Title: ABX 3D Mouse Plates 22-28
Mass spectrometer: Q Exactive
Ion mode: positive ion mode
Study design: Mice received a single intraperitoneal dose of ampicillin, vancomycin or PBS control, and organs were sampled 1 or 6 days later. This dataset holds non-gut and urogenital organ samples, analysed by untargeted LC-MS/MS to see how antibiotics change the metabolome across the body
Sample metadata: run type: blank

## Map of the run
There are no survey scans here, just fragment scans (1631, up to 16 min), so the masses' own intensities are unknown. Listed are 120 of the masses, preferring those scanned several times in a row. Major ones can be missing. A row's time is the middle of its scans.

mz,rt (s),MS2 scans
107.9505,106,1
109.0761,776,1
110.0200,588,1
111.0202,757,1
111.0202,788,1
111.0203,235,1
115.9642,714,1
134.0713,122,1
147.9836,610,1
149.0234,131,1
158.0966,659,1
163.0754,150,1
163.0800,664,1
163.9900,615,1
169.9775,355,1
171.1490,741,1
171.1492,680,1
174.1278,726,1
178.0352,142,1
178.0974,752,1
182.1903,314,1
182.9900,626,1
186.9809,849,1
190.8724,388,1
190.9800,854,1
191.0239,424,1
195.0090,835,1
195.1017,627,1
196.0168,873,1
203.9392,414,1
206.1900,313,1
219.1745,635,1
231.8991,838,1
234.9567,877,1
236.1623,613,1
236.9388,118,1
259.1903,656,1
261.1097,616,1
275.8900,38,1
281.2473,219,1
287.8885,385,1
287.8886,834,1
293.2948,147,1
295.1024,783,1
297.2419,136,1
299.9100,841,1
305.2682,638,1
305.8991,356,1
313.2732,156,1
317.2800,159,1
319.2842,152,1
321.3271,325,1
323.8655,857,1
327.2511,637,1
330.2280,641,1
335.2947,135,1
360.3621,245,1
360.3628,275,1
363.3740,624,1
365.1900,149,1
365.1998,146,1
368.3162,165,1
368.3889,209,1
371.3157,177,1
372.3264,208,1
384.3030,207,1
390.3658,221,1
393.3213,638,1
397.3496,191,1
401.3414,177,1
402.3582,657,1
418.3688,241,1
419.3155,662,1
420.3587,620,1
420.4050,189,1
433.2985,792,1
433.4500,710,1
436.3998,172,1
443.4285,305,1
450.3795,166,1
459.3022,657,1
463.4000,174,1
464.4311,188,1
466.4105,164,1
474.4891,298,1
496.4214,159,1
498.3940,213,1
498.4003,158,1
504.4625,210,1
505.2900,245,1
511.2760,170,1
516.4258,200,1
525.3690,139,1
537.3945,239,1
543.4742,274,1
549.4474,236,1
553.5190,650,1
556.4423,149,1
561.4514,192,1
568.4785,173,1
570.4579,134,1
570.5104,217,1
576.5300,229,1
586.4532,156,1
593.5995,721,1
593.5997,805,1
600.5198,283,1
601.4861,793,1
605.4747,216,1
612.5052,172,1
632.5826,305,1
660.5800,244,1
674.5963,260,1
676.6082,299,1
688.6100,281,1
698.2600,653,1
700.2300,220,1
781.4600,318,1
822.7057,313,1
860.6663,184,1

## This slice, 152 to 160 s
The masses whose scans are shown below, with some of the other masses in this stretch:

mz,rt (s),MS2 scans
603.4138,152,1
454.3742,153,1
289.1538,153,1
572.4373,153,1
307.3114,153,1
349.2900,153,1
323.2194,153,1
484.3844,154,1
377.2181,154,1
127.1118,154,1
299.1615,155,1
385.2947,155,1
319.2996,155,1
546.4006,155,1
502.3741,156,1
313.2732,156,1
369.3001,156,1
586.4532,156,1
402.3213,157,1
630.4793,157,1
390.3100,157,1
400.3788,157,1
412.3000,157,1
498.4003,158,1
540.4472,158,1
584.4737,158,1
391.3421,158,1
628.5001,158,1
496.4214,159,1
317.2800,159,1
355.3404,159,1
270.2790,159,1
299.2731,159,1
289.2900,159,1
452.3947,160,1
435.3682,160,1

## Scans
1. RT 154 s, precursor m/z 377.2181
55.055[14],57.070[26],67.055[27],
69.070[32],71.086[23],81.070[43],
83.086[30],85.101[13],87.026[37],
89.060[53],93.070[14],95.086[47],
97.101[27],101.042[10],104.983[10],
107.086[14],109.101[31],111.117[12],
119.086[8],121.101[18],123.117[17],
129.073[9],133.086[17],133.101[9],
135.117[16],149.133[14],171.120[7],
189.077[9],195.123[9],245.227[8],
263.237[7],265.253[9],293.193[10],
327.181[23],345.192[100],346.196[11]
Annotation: Precursor loses CH4O to 345.192. Tentative composition C18H33O8+.

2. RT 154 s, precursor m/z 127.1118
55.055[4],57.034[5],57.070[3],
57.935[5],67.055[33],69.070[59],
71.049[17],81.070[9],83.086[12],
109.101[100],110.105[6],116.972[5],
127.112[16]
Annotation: Composition C8H15O+; not identified further.

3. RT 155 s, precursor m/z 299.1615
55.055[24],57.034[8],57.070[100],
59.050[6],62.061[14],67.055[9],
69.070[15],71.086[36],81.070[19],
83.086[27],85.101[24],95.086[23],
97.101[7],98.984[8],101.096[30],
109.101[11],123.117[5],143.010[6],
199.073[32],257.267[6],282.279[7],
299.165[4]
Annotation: [M+H]+ of C12H27O6P, probably Bis(2-butoxyethyl) hydrogen phosphate, CCCCOCCOP(=O)(O)OCCOCCCC. Likely class: Organic phosphoric acids and derivatives.
Ranked candidates for C12H27O6P [M+H]+:
Bis(2-butoxyethyl) hydrogen phosphate, CCCCOCCOP(=O)(O)OCCOCCCC: 0.78
bis[2-(2-methylpropoxy)ethyl] hydrogen phosphate, CC(C)COCCOP(=O)(O)OCCOCC(C)C: 0.05
something else: 0.17

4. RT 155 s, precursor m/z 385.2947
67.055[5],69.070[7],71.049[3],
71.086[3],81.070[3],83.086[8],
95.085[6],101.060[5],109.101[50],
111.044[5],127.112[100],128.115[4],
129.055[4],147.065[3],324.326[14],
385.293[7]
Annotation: Ion C22H41O5+, likely [M+H]+ of C22H40O5; structure open.

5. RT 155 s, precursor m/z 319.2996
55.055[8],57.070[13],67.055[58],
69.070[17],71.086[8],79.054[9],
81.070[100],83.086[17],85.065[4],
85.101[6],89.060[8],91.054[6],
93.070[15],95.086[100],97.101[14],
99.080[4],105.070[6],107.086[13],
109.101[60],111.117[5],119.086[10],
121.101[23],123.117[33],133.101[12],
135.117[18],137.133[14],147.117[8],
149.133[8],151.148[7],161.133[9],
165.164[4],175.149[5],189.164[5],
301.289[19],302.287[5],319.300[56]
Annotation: Composition C22H39O+; not identified further. Likely class: Fatty Acyls.

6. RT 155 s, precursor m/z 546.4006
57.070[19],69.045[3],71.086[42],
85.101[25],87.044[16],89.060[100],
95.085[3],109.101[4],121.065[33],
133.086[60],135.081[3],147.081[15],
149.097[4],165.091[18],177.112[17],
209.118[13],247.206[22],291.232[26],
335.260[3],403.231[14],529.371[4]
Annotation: [M+NH4]+ of C29H52O8; a weak lead is CCCCCCCCCc1ccc(OCCOCCOCCOCCOCCOCCOCCO)cc1 or something close to it. Likely class: Benzene and substituted derivatives.
Ranked candidates for C29H52O8 [M+NH4]+:
CCCCCCCCCc1ccc(OCCOCCOCCOCCOCCOCCOCCO)cc1: 0.22
CCCCCCC(C)(C)c1ccc(OCCOCCOCCOCCOCCOCCOCCO)cc1: 0.18
something else: 0.60

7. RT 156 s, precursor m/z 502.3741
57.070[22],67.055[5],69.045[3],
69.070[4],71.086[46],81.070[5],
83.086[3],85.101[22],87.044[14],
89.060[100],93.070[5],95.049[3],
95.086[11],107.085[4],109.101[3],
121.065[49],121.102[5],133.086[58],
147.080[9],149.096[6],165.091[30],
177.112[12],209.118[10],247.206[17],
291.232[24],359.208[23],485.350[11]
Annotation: [M+NH4]+ of C27H48O7; a weak lead is CCCCCCCCCc1ccc(OCCOCCOCCOCCOCCOCCO)cc1 or something close to it.
Ranked candidates for C27H48O7 [M+NH4]+:
CCCCCCCCCc1ccc(OCCOCCOCCOCCOCCOCCO)cc1: 0.19
CCCCCCC(C)(C)c1ccc(OCCOCCOCCOCCOCCOCCO)cc1: 0.06
CCCCCCCCCc1ccccc1OCCOCCOCCOCCOCCOCCO: 0.03
something else: 0.72

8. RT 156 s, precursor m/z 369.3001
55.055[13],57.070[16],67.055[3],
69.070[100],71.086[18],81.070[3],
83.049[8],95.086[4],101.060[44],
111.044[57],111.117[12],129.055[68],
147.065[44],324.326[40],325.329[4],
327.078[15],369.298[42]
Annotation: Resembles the [M+H]+ spectrum of Di(2-ethylhexyl) adipate (CCCCC(CC)COC(=O)CCCCC(=O)OCC(CC)CCCC, m/z 371.3156); the precursor differs by -H2. Likely C22H40O4, observed as [M+H]+. The formula is firmer than the structure.

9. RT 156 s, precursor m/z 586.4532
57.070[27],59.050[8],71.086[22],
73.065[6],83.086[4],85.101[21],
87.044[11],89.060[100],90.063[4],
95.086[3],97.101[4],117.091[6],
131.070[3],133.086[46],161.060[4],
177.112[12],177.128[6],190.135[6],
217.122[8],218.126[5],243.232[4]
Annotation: [M+NH4]+ of C29H60O10; a weak lead is CCCCCCCCCCCOCCOCCOCCOCCOCCOCCOCCOCCOCCO or something close to it. Likely class: Organooxygen compounds.

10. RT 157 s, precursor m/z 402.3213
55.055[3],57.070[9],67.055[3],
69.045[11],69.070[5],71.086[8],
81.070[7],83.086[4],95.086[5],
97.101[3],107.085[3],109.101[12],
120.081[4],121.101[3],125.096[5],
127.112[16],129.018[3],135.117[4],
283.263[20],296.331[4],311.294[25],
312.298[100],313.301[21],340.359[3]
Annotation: Elutes with scan 4, and together they fit one molecule, C22H40O5, as [M+H]+ there and [M+NH4]+ here. So this ion is probably C22H44NO5+.

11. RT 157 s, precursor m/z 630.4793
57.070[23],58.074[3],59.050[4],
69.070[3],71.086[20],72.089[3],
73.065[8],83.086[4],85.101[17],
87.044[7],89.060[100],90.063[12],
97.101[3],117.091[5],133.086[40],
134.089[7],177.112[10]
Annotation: [M+NH4]+ of C31H64O11; a weak lead is CCCCCCCCCCCOCCOCCOCCOCCOCCOCCOCCOCCOCCOCCO or something close to it. Likely class: Organooxygen compounds.

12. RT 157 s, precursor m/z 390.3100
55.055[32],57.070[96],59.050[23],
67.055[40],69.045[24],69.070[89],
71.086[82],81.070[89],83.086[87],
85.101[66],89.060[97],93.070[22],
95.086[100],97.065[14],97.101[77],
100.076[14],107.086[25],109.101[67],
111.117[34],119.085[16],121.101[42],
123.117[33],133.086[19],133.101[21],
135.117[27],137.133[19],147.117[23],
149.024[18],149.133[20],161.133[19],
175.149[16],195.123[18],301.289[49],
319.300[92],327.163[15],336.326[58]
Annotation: By mass alone: 95.086 C7H11+, 89.060 C4H9O2+, 81.070 C6H9+, 69.070 C5H9+, 57.070 C4H9+. Often a marker: 89.060 (polyethylene glycol unit); isomers are possible.

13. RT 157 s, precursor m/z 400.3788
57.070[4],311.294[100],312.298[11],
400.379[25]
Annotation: [M]+ of C24H50NO3; a weak lead is 2-hydroxyethyl-dimethyl-(2-octadecanoyloxyethyl)azanium, CCCCCCCCCCCCCCCCCC(=O)OCC[N+](C)(C)CCO or something close to it.
Ranked candidates for C24H50NO3 [M]+:
2-hydroxyethyl-dimethyl-(2-octadecanoyloxyethyl)azanium, CCCCCCCCCCCCCCCCCC(=O)OCC[N+](C)(C)CCO: 0.30
something else: 0.70

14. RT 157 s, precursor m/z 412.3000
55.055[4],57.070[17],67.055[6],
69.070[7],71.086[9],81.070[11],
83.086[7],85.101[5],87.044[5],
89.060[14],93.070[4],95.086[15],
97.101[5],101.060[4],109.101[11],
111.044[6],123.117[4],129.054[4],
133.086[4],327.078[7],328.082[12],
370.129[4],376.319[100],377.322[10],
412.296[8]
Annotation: By mass alone: 109.101 C8H13+, 95.086 C7H11+, 89.060 C4H9O2+, 81.070 C6H9+, 57.070 C4H9+.

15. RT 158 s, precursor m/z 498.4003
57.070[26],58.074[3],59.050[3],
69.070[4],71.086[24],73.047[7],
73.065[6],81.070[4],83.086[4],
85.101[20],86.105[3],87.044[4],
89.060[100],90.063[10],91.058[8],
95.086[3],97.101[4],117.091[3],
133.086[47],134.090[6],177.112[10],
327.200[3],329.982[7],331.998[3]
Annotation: [M+NH4]+ of C25H52O8; a weak lead is CCCCCCCCCCCOCCOCCOCCOCCOCCOCCOCCO or something close to it. Likely class: Organooxygen compounds.

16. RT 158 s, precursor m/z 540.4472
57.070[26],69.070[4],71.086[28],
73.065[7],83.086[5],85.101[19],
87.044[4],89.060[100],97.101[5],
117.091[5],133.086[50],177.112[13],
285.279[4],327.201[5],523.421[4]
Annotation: Ion C28H62NO8+, likely [M+NH4]+ of C28H58O8; structure open. Likely class: Organooxygen compounds.
Ranked candidates for C28H58O8 [M+NH4]+:
CCCCCCCCCCCCCCOCCOCCOCCOCCOCCOCCOCCO: 0.48
something else: 0.52

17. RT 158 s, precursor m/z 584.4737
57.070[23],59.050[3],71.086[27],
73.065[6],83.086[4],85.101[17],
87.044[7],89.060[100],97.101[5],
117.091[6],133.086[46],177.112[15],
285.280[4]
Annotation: [M+NH4]+ of C30H62O9; a weak lead is CCCCCCCCCCCCCCOCCOCCOCCOCCOCCOCCOCCOCCO or something close to it. Likely class: Organooxygen compounds.

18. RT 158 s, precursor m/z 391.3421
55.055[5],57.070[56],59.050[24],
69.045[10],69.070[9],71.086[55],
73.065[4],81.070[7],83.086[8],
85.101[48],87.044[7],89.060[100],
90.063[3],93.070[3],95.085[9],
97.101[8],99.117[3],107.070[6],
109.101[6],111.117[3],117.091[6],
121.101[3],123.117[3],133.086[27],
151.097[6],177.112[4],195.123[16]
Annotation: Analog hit: 3,6,9,12-Tetraoxatetracosan-1-ol | CCCCCCCCCCCCOCCOCCOCCOCCO | [M+H]+ | delta +28.0313 | +C2H4. So [M+H]+ of C22H46O5. Likely change: C2H4 more (chain two carbons longer, or two methyls). The scaffold is a hypothesis.

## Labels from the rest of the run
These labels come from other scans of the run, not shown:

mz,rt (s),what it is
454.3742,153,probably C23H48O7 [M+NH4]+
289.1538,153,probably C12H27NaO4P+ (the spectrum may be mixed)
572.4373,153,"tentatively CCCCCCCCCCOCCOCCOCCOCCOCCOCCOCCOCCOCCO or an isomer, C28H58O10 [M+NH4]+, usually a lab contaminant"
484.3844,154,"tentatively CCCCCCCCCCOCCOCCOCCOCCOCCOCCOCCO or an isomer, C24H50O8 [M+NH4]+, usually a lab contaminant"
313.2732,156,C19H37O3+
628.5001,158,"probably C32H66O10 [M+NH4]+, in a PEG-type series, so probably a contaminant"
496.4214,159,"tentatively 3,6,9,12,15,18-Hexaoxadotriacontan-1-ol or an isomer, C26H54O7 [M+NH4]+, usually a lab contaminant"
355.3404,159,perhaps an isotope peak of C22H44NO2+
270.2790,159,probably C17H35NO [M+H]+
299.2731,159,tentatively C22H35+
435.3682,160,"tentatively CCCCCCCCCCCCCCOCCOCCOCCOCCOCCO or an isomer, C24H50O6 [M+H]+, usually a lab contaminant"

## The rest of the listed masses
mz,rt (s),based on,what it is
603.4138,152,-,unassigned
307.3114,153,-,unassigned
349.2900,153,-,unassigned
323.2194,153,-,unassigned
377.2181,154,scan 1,tentatively C18H33O8+
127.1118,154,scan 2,C8H15O+
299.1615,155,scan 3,"likely Bis(2-butoxyethyl) hydrogen phosphate, C12H27O6P [M+H]+, usually a lab contaminant"
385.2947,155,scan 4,probably C22H40O5 [M+H]+
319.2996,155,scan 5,C22H39O+
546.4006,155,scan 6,"tentatively CCCCCCCCCc1ccc(OCCOCCOCCOCCOCCOCCOCCO)cc1 or an isomer, C29H52O8 [M+NH4]+, usually a lab contaminant"
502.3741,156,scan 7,"tentatively CCCCCCCCCc1ccc(OCCOCCOCCOCCOCCOCCO)cc1 or an isomer, C27H48O7 [M+NH4]+, usually a lab contaminant"
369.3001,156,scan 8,probably C22H40O4 [M+H]+
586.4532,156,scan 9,"tentatively CCCCCCCCCCCOCCOCCOCCOCCOCCOCCOCCOCCOCCO or an isomer, C29H60O10 [M+NH4]+, usually a lab contaminant"
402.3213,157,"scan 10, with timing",probably [M+NH4]+ of the molecule that gives 385.2947 (C22H40O5)
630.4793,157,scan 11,"tentatively CCCCCCCCCCCOCCOCCOCCOCCOCCOCCOCCOCCOCCOCCO or an isomer, C31H64O11 [M+NH4]+, usually a lab contaminant"
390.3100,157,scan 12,unassigned
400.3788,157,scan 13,"tentatively 2-hydroxyethyl-dimethyl-(2-octadecanoyloxyethyl)azanium or an isomer, C24H50NO3 [M]+, usually a lab contaminant"
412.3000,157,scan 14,unassigned
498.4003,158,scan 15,"tentatively CCCCCCCCCCCOCCOCCOCCOCCOCCOCCOCCO or an isomer, C25H52O8 [M+NH4]+, usually a lab contaminant"
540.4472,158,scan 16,"probably C28H58O8 [M+NH4]+, in a PEG-type series, so probably a contaminant"
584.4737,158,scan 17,"tentatively CCCCCCCCCCCCCCOCCOCCOCCOCCOCCOCCOCCOCCO or an isomer, C30H62O9 [M+NH4]+, usually a lab contaminant"
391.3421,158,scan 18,probably C22H46O5 [M+H]+
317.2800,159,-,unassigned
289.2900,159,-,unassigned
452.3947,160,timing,"probably [M+NH4]+ of the molecule that gives 435.3682 (tentatively CCCCCCCCCCCCCCOCCOCCOCCOCCOCCO or an isomer), usually a lab contaminant"

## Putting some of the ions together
- At 155 s, 2 masses probably come from one molecule, C22H40O5: 385.2947 [M+H]+ and 402.3213 [M+NH4]+.
- At 160 s, 2 masses probably come from one molecule, tentatively CCCCCCCCCCCCCCOCCOCCOCCOCCOCCO or an isomer (C24H50O6), usually a lab contaminant: 435.3682 [M+H]+ and 452.3947 [M+NH4]+.